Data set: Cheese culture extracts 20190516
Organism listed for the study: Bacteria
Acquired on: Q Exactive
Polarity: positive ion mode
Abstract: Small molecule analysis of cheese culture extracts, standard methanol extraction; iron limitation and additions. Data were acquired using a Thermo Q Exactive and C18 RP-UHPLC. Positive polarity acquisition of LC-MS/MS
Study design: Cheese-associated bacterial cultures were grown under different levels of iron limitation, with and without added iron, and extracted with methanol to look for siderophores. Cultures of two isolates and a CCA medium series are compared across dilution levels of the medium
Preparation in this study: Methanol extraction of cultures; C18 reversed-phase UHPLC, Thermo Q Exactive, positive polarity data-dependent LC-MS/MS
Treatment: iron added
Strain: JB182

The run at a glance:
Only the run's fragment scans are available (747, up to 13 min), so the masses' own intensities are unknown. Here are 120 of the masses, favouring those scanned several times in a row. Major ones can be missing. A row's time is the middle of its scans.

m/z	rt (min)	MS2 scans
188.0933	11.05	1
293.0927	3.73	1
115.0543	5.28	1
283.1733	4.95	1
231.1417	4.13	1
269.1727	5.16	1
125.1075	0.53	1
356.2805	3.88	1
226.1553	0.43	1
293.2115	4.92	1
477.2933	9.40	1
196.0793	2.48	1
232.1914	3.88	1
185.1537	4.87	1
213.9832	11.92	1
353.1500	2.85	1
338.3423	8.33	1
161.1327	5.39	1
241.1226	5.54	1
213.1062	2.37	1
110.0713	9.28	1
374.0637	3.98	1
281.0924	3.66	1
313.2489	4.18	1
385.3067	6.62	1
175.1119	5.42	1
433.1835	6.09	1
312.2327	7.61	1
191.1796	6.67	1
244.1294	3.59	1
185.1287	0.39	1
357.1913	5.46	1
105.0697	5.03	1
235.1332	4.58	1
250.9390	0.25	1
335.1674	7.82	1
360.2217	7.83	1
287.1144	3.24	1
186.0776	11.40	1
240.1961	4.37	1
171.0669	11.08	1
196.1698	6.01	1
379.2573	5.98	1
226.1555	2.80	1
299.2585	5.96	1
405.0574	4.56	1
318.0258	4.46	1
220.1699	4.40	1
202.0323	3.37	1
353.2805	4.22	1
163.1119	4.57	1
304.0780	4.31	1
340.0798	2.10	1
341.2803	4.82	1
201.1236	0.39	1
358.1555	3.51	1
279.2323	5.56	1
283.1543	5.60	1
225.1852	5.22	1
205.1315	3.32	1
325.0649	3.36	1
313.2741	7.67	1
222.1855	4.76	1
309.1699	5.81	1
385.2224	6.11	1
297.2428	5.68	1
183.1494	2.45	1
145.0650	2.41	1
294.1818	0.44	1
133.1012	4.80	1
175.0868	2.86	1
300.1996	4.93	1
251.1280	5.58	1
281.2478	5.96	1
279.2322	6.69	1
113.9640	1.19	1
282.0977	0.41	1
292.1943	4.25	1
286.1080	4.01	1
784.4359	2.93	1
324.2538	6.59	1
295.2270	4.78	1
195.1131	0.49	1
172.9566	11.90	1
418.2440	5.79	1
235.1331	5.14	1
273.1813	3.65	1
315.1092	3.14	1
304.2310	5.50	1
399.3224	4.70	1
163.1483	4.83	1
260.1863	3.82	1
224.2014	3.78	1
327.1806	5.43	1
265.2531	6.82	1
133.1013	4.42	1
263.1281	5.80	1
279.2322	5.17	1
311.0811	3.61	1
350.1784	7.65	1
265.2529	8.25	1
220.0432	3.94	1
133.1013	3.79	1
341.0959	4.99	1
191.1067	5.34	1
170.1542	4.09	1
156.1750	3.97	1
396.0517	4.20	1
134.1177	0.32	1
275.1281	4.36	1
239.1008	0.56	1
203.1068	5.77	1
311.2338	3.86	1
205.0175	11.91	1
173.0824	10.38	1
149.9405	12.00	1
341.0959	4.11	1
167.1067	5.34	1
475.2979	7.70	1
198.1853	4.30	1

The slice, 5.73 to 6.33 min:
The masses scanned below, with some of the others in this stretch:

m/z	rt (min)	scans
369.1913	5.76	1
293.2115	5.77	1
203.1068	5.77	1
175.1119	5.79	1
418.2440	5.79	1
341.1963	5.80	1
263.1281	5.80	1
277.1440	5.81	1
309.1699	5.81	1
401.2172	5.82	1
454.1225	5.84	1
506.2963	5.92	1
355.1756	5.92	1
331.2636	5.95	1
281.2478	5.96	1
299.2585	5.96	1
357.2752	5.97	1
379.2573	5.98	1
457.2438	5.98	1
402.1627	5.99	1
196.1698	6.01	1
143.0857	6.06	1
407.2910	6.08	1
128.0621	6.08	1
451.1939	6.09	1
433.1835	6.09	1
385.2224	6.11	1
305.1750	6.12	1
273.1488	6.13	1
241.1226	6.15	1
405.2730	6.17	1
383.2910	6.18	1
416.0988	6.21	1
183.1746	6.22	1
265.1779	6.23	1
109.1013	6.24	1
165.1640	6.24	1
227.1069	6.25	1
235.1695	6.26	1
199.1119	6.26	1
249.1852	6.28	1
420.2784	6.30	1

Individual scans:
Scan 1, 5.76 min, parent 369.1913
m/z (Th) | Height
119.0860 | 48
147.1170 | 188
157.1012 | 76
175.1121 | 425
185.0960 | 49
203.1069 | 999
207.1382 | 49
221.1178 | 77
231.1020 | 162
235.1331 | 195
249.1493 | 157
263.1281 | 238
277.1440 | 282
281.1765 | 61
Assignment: C19H29O7+; most likely C19H28O7 as [M+H]+. No structure assigned.
Fragment ions:
  119.0860: C9H11+
  147.1170: C11H15+
  157.1012: C12H13+
  175.1121: C12H15O+
  185.0960: C13H13O+
  203.1069: C13H15O2+
  207.1382: C13H19O2+
  221.1178: C13H17O3+
  235.1331: C14H19O3+
  249.1493: C15H21O3+
  263.1281: C15H19O4+
  277.1440: C16H21O4+ (C3H8O3 lost)

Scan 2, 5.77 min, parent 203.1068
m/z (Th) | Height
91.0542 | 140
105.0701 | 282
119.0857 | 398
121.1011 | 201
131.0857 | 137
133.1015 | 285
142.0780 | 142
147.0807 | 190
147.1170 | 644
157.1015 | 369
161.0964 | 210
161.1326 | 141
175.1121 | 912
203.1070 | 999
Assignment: Ion formula C13H15O2+; adduct and structure open.
Fragment ions:
  91.0542: C7H7+
  105.0701: C8H9+ (C5H6O2 lost)
  119.0857: C9H11+ (C4H4O2 lost)
  121.1011: C9H13+ (C4H2O2 lost)
  131.0857: C10H11+ (C3H4O2 lost)
  133.1015: C10H13+ (C3H2O2 lost)
  142.0780: C11H10+•
  147.0807: C10H11O+ (C3H4O lost)
  147.1170: C11H15+ (C2O2 lost)
  157.1015: C12H13+ (CH2O2 lost)
  161.0964: C11H13O+ (C2H2O lost)
  175.1121: C12H15O+ (CO lost)
  203.1070: C13H15O2+ precursor

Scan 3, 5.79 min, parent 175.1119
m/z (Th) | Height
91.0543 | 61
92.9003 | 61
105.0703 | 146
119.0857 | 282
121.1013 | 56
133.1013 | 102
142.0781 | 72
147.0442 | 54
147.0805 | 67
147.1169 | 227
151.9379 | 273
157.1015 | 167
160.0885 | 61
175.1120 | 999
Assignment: Ion formula C12H15O+; adduct and structure open.
Fragment ions:
  91.0543: C7H7+ (C5H8O lost)
  105.0703: C8H9+ (C4H6O lost)
  119.0857: C9H11+ (C3H4O lost)
  121.1013: C9H13+ (C3H2O lost)
  133.1013: C10H13+ (C2H2O lost)
  142.0781: C11H10+•
  147.0805: C10H11O+ (C2H4 lost)
  147.1169: C11H15+ (CO lost)
  157.1015: C12H13+ (H2O lost)
  160.0885: C11H12O+•
  175.1120: C12H15O+ precursor

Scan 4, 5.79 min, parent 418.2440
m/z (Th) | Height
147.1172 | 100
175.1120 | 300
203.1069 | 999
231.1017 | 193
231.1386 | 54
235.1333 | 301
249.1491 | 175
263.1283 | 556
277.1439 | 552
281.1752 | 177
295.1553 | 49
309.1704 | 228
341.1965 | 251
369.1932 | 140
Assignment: C20H36NO8+; most likely C20H32O8 as [M+NH4]+. No structure assigned.
Fragment ions:
  147.1172: C11H15+
  175.1120: C12H15O+
  203.1069: C13H15O2+
  281.1752: C16H25O4+
  309.1704: C17H25O5+
  341.1965: C18H29O6+ (C2H7NO2 lost)

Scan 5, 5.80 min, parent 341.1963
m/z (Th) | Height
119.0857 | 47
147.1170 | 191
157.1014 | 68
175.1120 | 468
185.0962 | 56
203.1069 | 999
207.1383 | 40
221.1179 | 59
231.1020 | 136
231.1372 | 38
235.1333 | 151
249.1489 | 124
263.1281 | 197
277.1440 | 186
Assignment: C18H29O6+; most likely C18H28O6 as [M+H]+. No structure assigned.
Fragment ions:
  119.0857: C9H11+
  147.1170: C11H15+
  157.1014: C12H13+
  175.1120: C12H15O+
  185.0962: C13H13O+
  221.1179: C13H17O3+
  235.1333: C14H19O3+
  249.1489: C15H21O3+ (C3H8O3 lost)
  263.1281: C15H19O4+
  277.1440: C16H21O4+

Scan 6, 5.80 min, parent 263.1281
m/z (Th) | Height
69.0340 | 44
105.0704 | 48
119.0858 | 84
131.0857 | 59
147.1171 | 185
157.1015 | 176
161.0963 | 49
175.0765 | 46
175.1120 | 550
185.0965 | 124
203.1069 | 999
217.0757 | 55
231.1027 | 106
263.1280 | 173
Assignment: Level 3: related to the [M+H-H2O]+ ion of Genipin, COC(=O)C1=COC(O)C2C(CO)=CCC12, with +C4H6 (+54.0470 Da). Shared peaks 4, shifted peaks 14. That gives C15H19O4+. The link is tentative.
Fragment ions:
  105.0704: C8H9+
  147.1171: C11H15+
  157.1015: C12H13+
  161.0963: C11H13O+
  175.1120: C12H15O+ (C3H4O3 lost)
  185.0965: C13H13O+ (C2H6O3 lost)
  203.1069: C13H15O2+ (C2H4O2 lost)
  231.1027: C14H15O3+ (CH4O lost)
  263.1280: C15H19O4+ precursor

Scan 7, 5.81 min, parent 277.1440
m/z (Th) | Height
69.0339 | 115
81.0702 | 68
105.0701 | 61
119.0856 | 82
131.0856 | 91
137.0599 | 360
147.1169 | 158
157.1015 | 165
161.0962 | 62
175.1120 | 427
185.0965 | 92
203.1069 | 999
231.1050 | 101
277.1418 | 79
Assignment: Ion formula C16H21O4+; adduct and structure open.
Fragment ions:
  69.0339: C4H5O+
  81.0702: C6H9+
  105.0701: C8H9+
  119.0856: C9H11+
  131.0856: C10H11+
  137.0599: C8H9O2+
  147.1169: C11H15+
  157.1015: C12H13+
  161.0962: C11H13O+
  175.1120: C12H15O+
  185.0965: C13H13O+ (C3H8O3 lost)
  203.1069: C13H15O2+ (C3H6O2 lost)
  277.1418: C16H21O4+ precursor

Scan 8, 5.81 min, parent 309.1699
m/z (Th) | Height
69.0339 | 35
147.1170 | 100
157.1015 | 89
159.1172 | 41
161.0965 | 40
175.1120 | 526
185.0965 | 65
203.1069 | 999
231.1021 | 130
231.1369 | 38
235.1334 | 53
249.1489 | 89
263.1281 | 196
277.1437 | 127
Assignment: C17H25O5+; most likely C17H24O5 as [M+H]+. No structure assigned.
Fragment ions:
  147.1170: C11H15+
  157.1015: C12H13+
  159.1172: C12H15+
  161.0965: C11H13O+
  175.1120: C12H15O+
  203.1069: C13H15O2+
  231.1021: C14H15O3+
  235.1334: C14H19O3+ (C3H6O2 lost)
  249.1489: C15H21O3+ (C2H4O2 lost)
  263.1281: C15H19O4+ (C2H6O lost)
  277.1437: C16H21O4+ (CH4O lost)

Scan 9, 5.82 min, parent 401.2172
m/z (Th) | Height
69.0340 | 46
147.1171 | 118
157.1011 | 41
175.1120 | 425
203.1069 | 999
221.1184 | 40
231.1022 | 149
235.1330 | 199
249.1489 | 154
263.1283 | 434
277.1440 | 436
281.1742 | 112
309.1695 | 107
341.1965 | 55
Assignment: Appears at about the same time as scan 4, and together they fit one molecule, C20H32O8, as [M+NH4]+ there and [M+H]+ here. So this ion is probably C20H33O8+.
Fragment ions:
  69.0340: C4H5O+
  147.1171: C11H15+
  157.1011: C12H13+
  175.1120: C12H15O+
  203.1069: C13H15O2+
  235.1330: C14H19O3+
  249.1489: C15H21O3+
  309.1695: C17H25O5+ (C3H8O3 lost)
  341.1965: C18H29O6+ (C2H4O2 lost)

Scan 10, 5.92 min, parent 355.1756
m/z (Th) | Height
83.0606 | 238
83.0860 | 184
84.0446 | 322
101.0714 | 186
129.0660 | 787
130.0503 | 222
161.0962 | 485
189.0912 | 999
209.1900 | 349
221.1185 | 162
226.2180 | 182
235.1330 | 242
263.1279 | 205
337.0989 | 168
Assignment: Best ion formula, uncertain: C18H27O7+.
Fragment ions:
  83.0860: C6H11+
  161.0962: C11H13O+
  189.0912: C12H13O2+
  209.1900: C14H25O+
  221.1185: C13H17O3+
  235.1330: C14H19O3+
  263.1279: C15H19O4+ (C3H8O3 lost)

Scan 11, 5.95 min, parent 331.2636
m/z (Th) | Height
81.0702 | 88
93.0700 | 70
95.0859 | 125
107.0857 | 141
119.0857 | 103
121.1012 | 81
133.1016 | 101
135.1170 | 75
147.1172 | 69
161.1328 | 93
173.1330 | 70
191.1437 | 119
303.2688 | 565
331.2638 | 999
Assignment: Ion formula C22H35O2+; adduct and structure open.
Fragment ions:
  81.0702: C6H9+
  93.0700: C7H9+
  95.0859: C7H11+
  107.0857: C8H11+
  119.0857: C9H11+
  121.1012: C9H13+
  133.1016: C10H13+
  135.1170: C10H15+
  147.1172: C11H15+
  161.1328: C12H17+
  173.1330: C13H17+
  191.1437: C13H19O+
  303.2688: C21H35O+ (CO lost)
  331.2638: C22H35O2+ precursor

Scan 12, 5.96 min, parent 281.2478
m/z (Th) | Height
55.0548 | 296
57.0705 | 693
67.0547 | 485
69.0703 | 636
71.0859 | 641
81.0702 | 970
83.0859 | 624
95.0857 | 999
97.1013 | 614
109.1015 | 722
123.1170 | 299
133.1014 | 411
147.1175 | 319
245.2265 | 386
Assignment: Ion formula C18H33O2+; adduct and structure open. Class: Fatty Acyls.
Fragment ions:
  55.0548: C4H7+
  57.0705: C4H9+
  67.0547: C5H7+
  69.0703: C5H9+
  71.0859: C5H11+
  81.0702: C6H9+
  83.0859: C6H11+
  95.0857: C7H11+
  97.1013: C7H13+
  109.1015: C8H13+
  123.1170: C9H15+
  133.1014: C10H13+
  147.1175: C11H15+
  245.2265: C18H29+ (2 H2O lost)

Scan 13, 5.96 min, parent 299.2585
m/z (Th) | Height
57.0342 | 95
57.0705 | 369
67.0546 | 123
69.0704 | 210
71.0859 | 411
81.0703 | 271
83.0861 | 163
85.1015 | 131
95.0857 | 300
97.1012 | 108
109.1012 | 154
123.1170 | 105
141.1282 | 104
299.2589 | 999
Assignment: Ion formula C18H35O3+; adduct and structure open. Class: Glycerolipids.
Fragment ions:
  57.0342: C3H5O+
  57.0705: C4H9+
  67.0546: C5H7+
  69.0704: C5H9+
  71.0859: C5H11+
  81.0703: C6H9+
  83.0861: C6H11+
  85.1015: C6H13+
  95.0857: C7H11+
  97.1012: C7H13+
  109.1012: C8H13+
  123.1170: C9H15+
  141.1282: C9H17O+
  299.2589: C18H35O3+ precursor

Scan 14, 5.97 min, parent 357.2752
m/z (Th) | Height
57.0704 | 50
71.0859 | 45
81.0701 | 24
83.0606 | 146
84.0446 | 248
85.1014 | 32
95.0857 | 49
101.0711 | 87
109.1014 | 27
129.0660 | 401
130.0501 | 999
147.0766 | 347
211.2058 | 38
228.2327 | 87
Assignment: Putatively Gln-C14:0 (C19H36N2O4, [M+H]+): CCCCCCCCCCCCCC(=O)NC(CCC(N)=O)C(=O)O Chain isomers are possible.
Fragment ions:
  81.0701: C6H9+
  83.0606: C4H7N2+
  84.0446: C4H6NO+
  85.1014: C6H13+
  95.0857: C7H11+
  101.0711: C4H9N2O+
  109.1014: C8H13+
  129.0660: C5H9N2O2+
  130.0501: C5H8NO3+
  147.0766: C5H11N2O3+
  211.2058: C14H27O+
  228.2327: C14H30NO+

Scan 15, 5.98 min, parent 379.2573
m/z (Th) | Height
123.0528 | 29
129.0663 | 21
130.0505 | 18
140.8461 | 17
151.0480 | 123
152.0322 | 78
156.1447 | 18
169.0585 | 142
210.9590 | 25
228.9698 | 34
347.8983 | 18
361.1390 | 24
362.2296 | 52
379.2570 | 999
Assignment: Appears at about the same time as scan 14, and the two masses fit one molecule, C19H36N2O4, as [M+H]+ there and [M+Na]+ here. Tentatively Gln-C14:0, CCCCCCCCCCCCCC(=O)NC(CCC(N)=O)C(=O)O or a related isomer (C19H36N2O4, [M+Na]+). Class: Carboxylic acids and derivatives. This scan alone may not settle the call.
Structure candidates for C19H36N2O4 [M+Na]+, most likely first:
  Gln-C14:0, CCCCCCCCCCCCCC(=O)NC(CCC(N)=O)C(=O)O (0.29)
  other (0.71)
Fragment ions:
  123.0528: C4H8N2NaO+
  129.0663: C5H9N2O2+
  130.0505: C5H8NO3+
  151.0480: C5H8N2NaO2+
  152.0322: C5H7NNaO3+
  169.0585: C5H10N2NaO3+
  379.2570: C19H36N2NaO4+ precursor

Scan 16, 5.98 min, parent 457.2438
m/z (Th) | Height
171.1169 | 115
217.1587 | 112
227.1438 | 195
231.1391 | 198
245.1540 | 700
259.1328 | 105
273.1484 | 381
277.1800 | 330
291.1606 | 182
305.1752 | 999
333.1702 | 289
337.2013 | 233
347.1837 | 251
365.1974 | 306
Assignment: Best ion formula, uncertain: C23H37O9+.
Fragment ions:
  171.1169: C13H15+
  217.1587: C15H21O+
  227.1438: C16H19O+
  231.1391: C15H19O2+
  245.1540: C16H21O2+
  277.1800: C17H25O3+
  305.1752: C18H25O4+
  337.2013: C19H29O5+
  365.1974: C20H29O6+ (C3H8O3 lost)

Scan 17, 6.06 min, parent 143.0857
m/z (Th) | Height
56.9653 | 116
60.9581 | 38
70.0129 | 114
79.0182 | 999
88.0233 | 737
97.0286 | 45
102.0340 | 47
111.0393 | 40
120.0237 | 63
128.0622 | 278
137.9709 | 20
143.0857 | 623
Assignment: Best ion formula, uncertain: C11H11+. Possibly formed in the source. Some main peaks are unassigned, so the spectrum may be mixed.

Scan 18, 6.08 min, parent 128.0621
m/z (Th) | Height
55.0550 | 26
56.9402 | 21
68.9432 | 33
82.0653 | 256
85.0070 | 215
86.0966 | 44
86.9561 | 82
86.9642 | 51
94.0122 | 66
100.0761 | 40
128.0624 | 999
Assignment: Not annotated.

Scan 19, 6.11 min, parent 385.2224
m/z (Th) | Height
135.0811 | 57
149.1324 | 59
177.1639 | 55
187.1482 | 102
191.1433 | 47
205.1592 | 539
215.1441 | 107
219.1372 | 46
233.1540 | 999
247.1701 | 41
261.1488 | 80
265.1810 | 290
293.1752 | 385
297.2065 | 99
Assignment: C20H33O7+; most likely C20H32O7 as [M+H]+. No structure assigned.
Fragment ions:
  135.0811: C9H11O+
  149.1324: C11H17+
  177.1639: C13H21+
  187.1482: C14H19+
  191.1433: C13H19O+
  205.1592: C14H21O+
  233.1540: C15H21O2+
  247.1701: C16H23O2+
  265.1810: C16H25O3+
  293.1752: C17H25O4+ (C3H8O3 lost)
  297.2065: C17H29O4+ (C3H4O3 lost)

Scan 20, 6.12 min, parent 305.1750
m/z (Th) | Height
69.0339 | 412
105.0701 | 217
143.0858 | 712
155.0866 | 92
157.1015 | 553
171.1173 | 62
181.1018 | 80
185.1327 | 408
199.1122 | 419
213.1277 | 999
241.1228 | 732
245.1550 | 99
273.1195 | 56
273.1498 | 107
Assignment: Ion formula C18H25O4+; adduct and structure open.
Fragment ions:
  69.0339: C4H5O+
  105.0701: C8H9+
  143.0858: C11H11+
  155.0866: C12H11+
  157.1015: C12H13+
  171.1173: C13H15+
  185.1327: C14H17+
  199.1122: C14H15O+
  213.1277: C15H17O+ (C3H8O3 lost)
  241.1228: C16H17O2+
  245.1550: C16H21O2+ (C2H4O2 lost)
  273.1498: C17H21O3+ (CH4O lost)

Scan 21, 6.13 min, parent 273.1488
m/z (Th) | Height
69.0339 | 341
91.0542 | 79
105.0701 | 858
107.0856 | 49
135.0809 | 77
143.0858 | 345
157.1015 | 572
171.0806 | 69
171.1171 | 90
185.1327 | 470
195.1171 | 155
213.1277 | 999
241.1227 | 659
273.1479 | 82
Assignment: Ion formula C17H21O3+; adduct and structure open.
Fragment ions:
  69.0339: C4H5O+
  91.0542: C7H7+
  105.0701: C8H9+
  107.0856: C8H11+
  135.0809: C9H11O+
  143.0858: C11H11+
  157.1015: C12H13+
  171.0806: C12H11O+
  171.1171: C13H15+
  185.1327: C14H17+ (C3H4O3 lost)
  195.1171: C15H15+ (C2H6O3 lost)
  213.1277: C15H17O+ (C2H4O2 lost)
  241.1227: C16H17O2+ (CH4O lost)
  273.1479: C17H21O3+ precursor

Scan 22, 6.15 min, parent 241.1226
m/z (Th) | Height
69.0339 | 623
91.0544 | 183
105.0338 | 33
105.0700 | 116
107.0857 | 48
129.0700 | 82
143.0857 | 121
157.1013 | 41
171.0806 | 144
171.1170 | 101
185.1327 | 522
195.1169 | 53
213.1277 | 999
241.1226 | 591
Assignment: Ion formula C16H17O2+; adduct and structure open.
Fragment ions:
  69.0339: C4H5O+
  91.0544: C7H7+
  105.0700: C8H9+
  107.0857: C8H11+
  129.0700: C10H9+
  143.0857: C11H11+ (C5H6O2 lost)
  157.1013: C12H13+ (C4H4O2 lost)
  171.0806: C12H11O+ (C4H6O lost)
  171.1170: C13H15+ (C3H2O2 lost)
  185.1327: C14H17+ (C2O2 lost)
  195.1169: C15H15+ (CH2O2 lost)
  213.1277: C15H17O+ (CO lost)
  241.1226: C16H17O2+ precursor

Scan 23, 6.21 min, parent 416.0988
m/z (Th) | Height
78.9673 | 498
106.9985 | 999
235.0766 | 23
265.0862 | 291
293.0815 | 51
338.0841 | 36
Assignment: Formula candidates: C21H22NO4S2+ 0.89. The first would be C21H21NO4S2 as [M+H]+. If C21H22NO4S2+: fragments: 293.0815 C18H13O4+, 265.0862 C17H13O3+, 106.9985 C3H7S2+, 78.9673 CH3S2+.

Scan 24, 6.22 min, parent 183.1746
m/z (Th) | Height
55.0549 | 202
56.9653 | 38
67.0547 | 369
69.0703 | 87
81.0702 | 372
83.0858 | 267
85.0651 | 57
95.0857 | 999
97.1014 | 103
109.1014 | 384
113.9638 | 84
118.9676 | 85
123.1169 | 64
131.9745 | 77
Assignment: Ion formula C12H23O+; adduct and structure open.
Structure candidates for C12H22O [M+H]+, most likely first:
  dodec-6-en-2-one, CCCCCC=CCCCC(C)=O (0.05)
  other (0.95)
Fragment ions:
  55.0549: C4H7+
  67.0547: C5H7+
  69.0703: C5H9+
  81.0702: C6H9+
  83.0858: C6H11+
  85.0651: C5H9O+ (C7H14 lost)
  95.0857: C7H11+ (C5H12O lost)
  97.1014: C7H13+ (C5H10O lost)
  109.1014: C8H13+ (C4H10O lost)
  123.1169: C9H15+ (C3H8O lost)

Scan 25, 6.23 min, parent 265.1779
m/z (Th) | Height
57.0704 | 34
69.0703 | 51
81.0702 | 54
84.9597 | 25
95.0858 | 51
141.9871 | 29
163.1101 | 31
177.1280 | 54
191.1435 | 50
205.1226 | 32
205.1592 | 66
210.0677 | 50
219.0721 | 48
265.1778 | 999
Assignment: Ion formula C14H26NaO3+; adduct and structure open. This ion alone may not settle the call.
Fragment ions:
  57.0704: C4H9+
  69.0703: C5H9+
  81.0702: C6H9+
  95.0858: C7H11+
  163.1101: C9H16NaO+
  177.1280: C12H17O+
  191.1435: C13H19O+
  205.1592: C14H21O+
  265.1778: C14H26NaO3+ precursor

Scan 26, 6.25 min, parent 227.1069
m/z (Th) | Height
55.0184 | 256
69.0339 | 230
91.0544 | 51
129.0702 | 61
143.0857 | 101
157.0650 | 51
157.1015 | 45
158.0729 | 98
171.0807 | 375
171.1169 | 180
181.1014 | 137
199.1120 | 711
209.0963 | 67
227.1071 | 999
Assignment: Ion formula C15H15O2+; adduct and structure open.
Fragment ions:
  55.0184: C3H3O+
  69.0339: C4H5O+
  91.0544: C7H7+
  129.0702: C10H9+ (C5H6O2 lost)
  143.0857: C11H11+ (C4H4O2 lost)
  157.0650: C11H9O+ (C4H6O lost)
  157.1015: C12H13+ (C3H2O2 lost)
  158.0729: C11H10O+•
  171.0807: C12H11O+ (C3H4O lost)
  171.1169: C13H15+ (C2O2 lost)
  181.1014: C14H13+ (CH2O2 lost)
  199.1120: C14H15O+ (CO lost)
  209.0963: C15H13O+ (H2O lost)
  227.1071: C15H15O2+ precursor

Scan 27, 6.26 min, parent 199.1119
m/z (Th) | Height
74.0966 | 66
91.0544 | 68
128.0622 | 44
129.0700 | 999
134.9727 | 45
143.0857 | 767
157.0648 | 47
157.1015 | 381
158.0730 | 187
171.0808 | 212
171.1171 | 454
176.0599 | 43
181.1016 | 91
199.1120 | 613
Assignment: Ion formula C14H15O+; adduct and structure open.
Fragment ions:
  91.0544: C7H7+
  129.0700: C10H9+ (C4H6O lost)
  143.0857: C11H11+ (C3H4O lost)
  157.0648: C11H9O+ (C3H6 lost)
  157.1015: C12H13+ (C2H2O lost)
  158.0730: C11H10O+•
  171.0808: C12H11O+ (C2H4 lost)
  171.1171: C13H15+ (CO lost)
  181.1016: C14H13+ (H2O lost)
  199.1120: C14H15O+ precursor

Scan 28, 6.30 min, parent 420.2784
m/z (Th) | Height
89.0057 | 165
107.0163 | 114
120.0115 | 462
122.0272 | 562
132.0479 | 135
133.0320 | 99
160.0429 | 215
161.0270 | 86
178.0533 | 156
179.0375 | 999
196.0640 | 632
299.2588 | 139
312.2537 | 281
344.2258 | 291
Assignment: C21H42NO5S+; most likely C21H41NO5S as [M+H]+. No structure assigned. Class: Carboxylic acids and derivatives.
Structure candidates for C21H41NO5S [M+H]+, most likely first:
  CCCCCCCCCCCCCCC(=O)NC(CSCC(O)CO)C(=O)O (in silico) (0.23)
  other (0.77)
Fragment ions:
  89.0057: C3H5OS+
  107.0163: C3H7O2S+
  120.0115: C3H6NO2S+
  122.0272: C3H8NO2S+
  132.0479: C5H10NOS+
  133.0320: C5H9O2S+
  160.0429: C6H10NO2S+
  161.0270: C6H9O3S+
  178.0533: C6H12NO3S+
  179.0375: C6H11O4S+
  196.0640: C6H14NO4S+
  299.2588: C18H35O3+
  312.2537: C18H34NO3+
  344.2258: C18H34NO3S+ (C3H8O2 lost)

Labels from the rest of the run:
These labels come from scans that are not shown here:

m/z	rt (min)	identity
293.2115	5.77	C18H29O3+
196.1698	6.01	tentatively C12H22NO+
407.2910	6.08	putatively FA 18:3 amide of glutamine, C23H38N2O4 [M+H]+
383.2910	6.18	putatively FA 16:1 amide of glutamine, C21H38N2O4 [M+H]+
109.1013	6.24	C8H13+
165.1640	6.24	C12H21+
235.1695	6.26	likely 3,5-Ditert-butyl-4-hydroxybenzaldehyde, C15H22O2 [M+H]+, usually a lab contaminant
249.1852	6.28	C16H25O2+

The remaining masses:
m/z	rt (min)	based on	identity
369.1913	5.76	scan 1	probably C19H28O7 [M+H]+
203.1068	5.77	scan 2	C13H15O2+
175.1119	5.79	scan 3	C12H15O+
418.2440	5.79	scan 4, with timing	probably [M+NH4]+ of the molecule that gives 401.2172 (C20H32O8)
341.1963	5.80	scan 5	probably C18H28O6 [M+H]+
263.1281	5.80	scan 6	C15H19O4+
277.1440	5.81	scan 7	C16H21O4+
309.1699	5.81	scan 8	probably C17H24O5 [M+H]+
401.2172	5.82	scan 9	probably C20H32O8 [M+H]+
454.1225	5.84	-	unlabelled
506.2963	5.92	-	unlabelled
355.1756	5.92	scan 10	tentatively C18H27O7+
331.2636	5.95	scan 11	C22H35O2+
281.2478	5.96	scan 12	C18H33O2+
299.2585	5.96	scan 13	C18H35O3+
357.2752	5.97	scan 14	putatively Gln-C14:0 or an isomer, C19H36N2O4 [M+H]+
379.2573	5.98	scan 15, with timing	probably [M+Na]+ of the molecule that gives 357.2752 (putatively Gln-C14:0 or an isomer)
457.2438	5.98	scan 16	tentatively C23H37O9+
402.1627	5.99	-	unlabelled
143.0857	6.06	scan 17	tentatively C11H11+ (the spectrum may be mixed)
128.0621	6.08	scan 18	unlabelled
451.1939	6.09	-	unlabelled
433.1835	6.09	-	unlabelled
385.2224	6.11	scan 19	probably C20H32O7 [M+H]+
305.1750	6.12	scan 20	C18H25O4+
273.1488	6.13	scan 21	C17H21O3+
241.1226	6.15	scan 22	C16H17O2+
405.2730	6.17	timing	probably [M+Na]+ of the molecule that gives 383.2910 (putatively FA 16:1 amide of glutamine)
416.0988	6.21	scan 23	unlabelled
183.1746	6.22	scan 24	C12H23O+
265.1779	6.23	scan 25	probably C14H26NaO3+
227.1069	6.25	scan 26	C15H15O2+
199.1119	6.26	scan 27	C14H15O+
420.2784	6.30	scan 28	probably C21H41NO5S [M+H]+

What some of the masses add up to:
- At 5.82 min, 2 masses probably come from one molecule, C20H32O8: 401.2172 [M+H]+ and 418.2440 [M+NH4]+.
- At 5.97 min, 2 masses probably come from one molecule, putatively Gln-C14:0 or an isomer (C19H36N2O4): 357.2752 [M+H]+ and 379.2573 [M+Na]+.
- At 6.18 min, 2 masses probably come from one molecule, putatively FA 16:1 amide of glutamine (C21H38N2O4): 383.2910 [M+H]+ and 405.2730 [M+Na]+.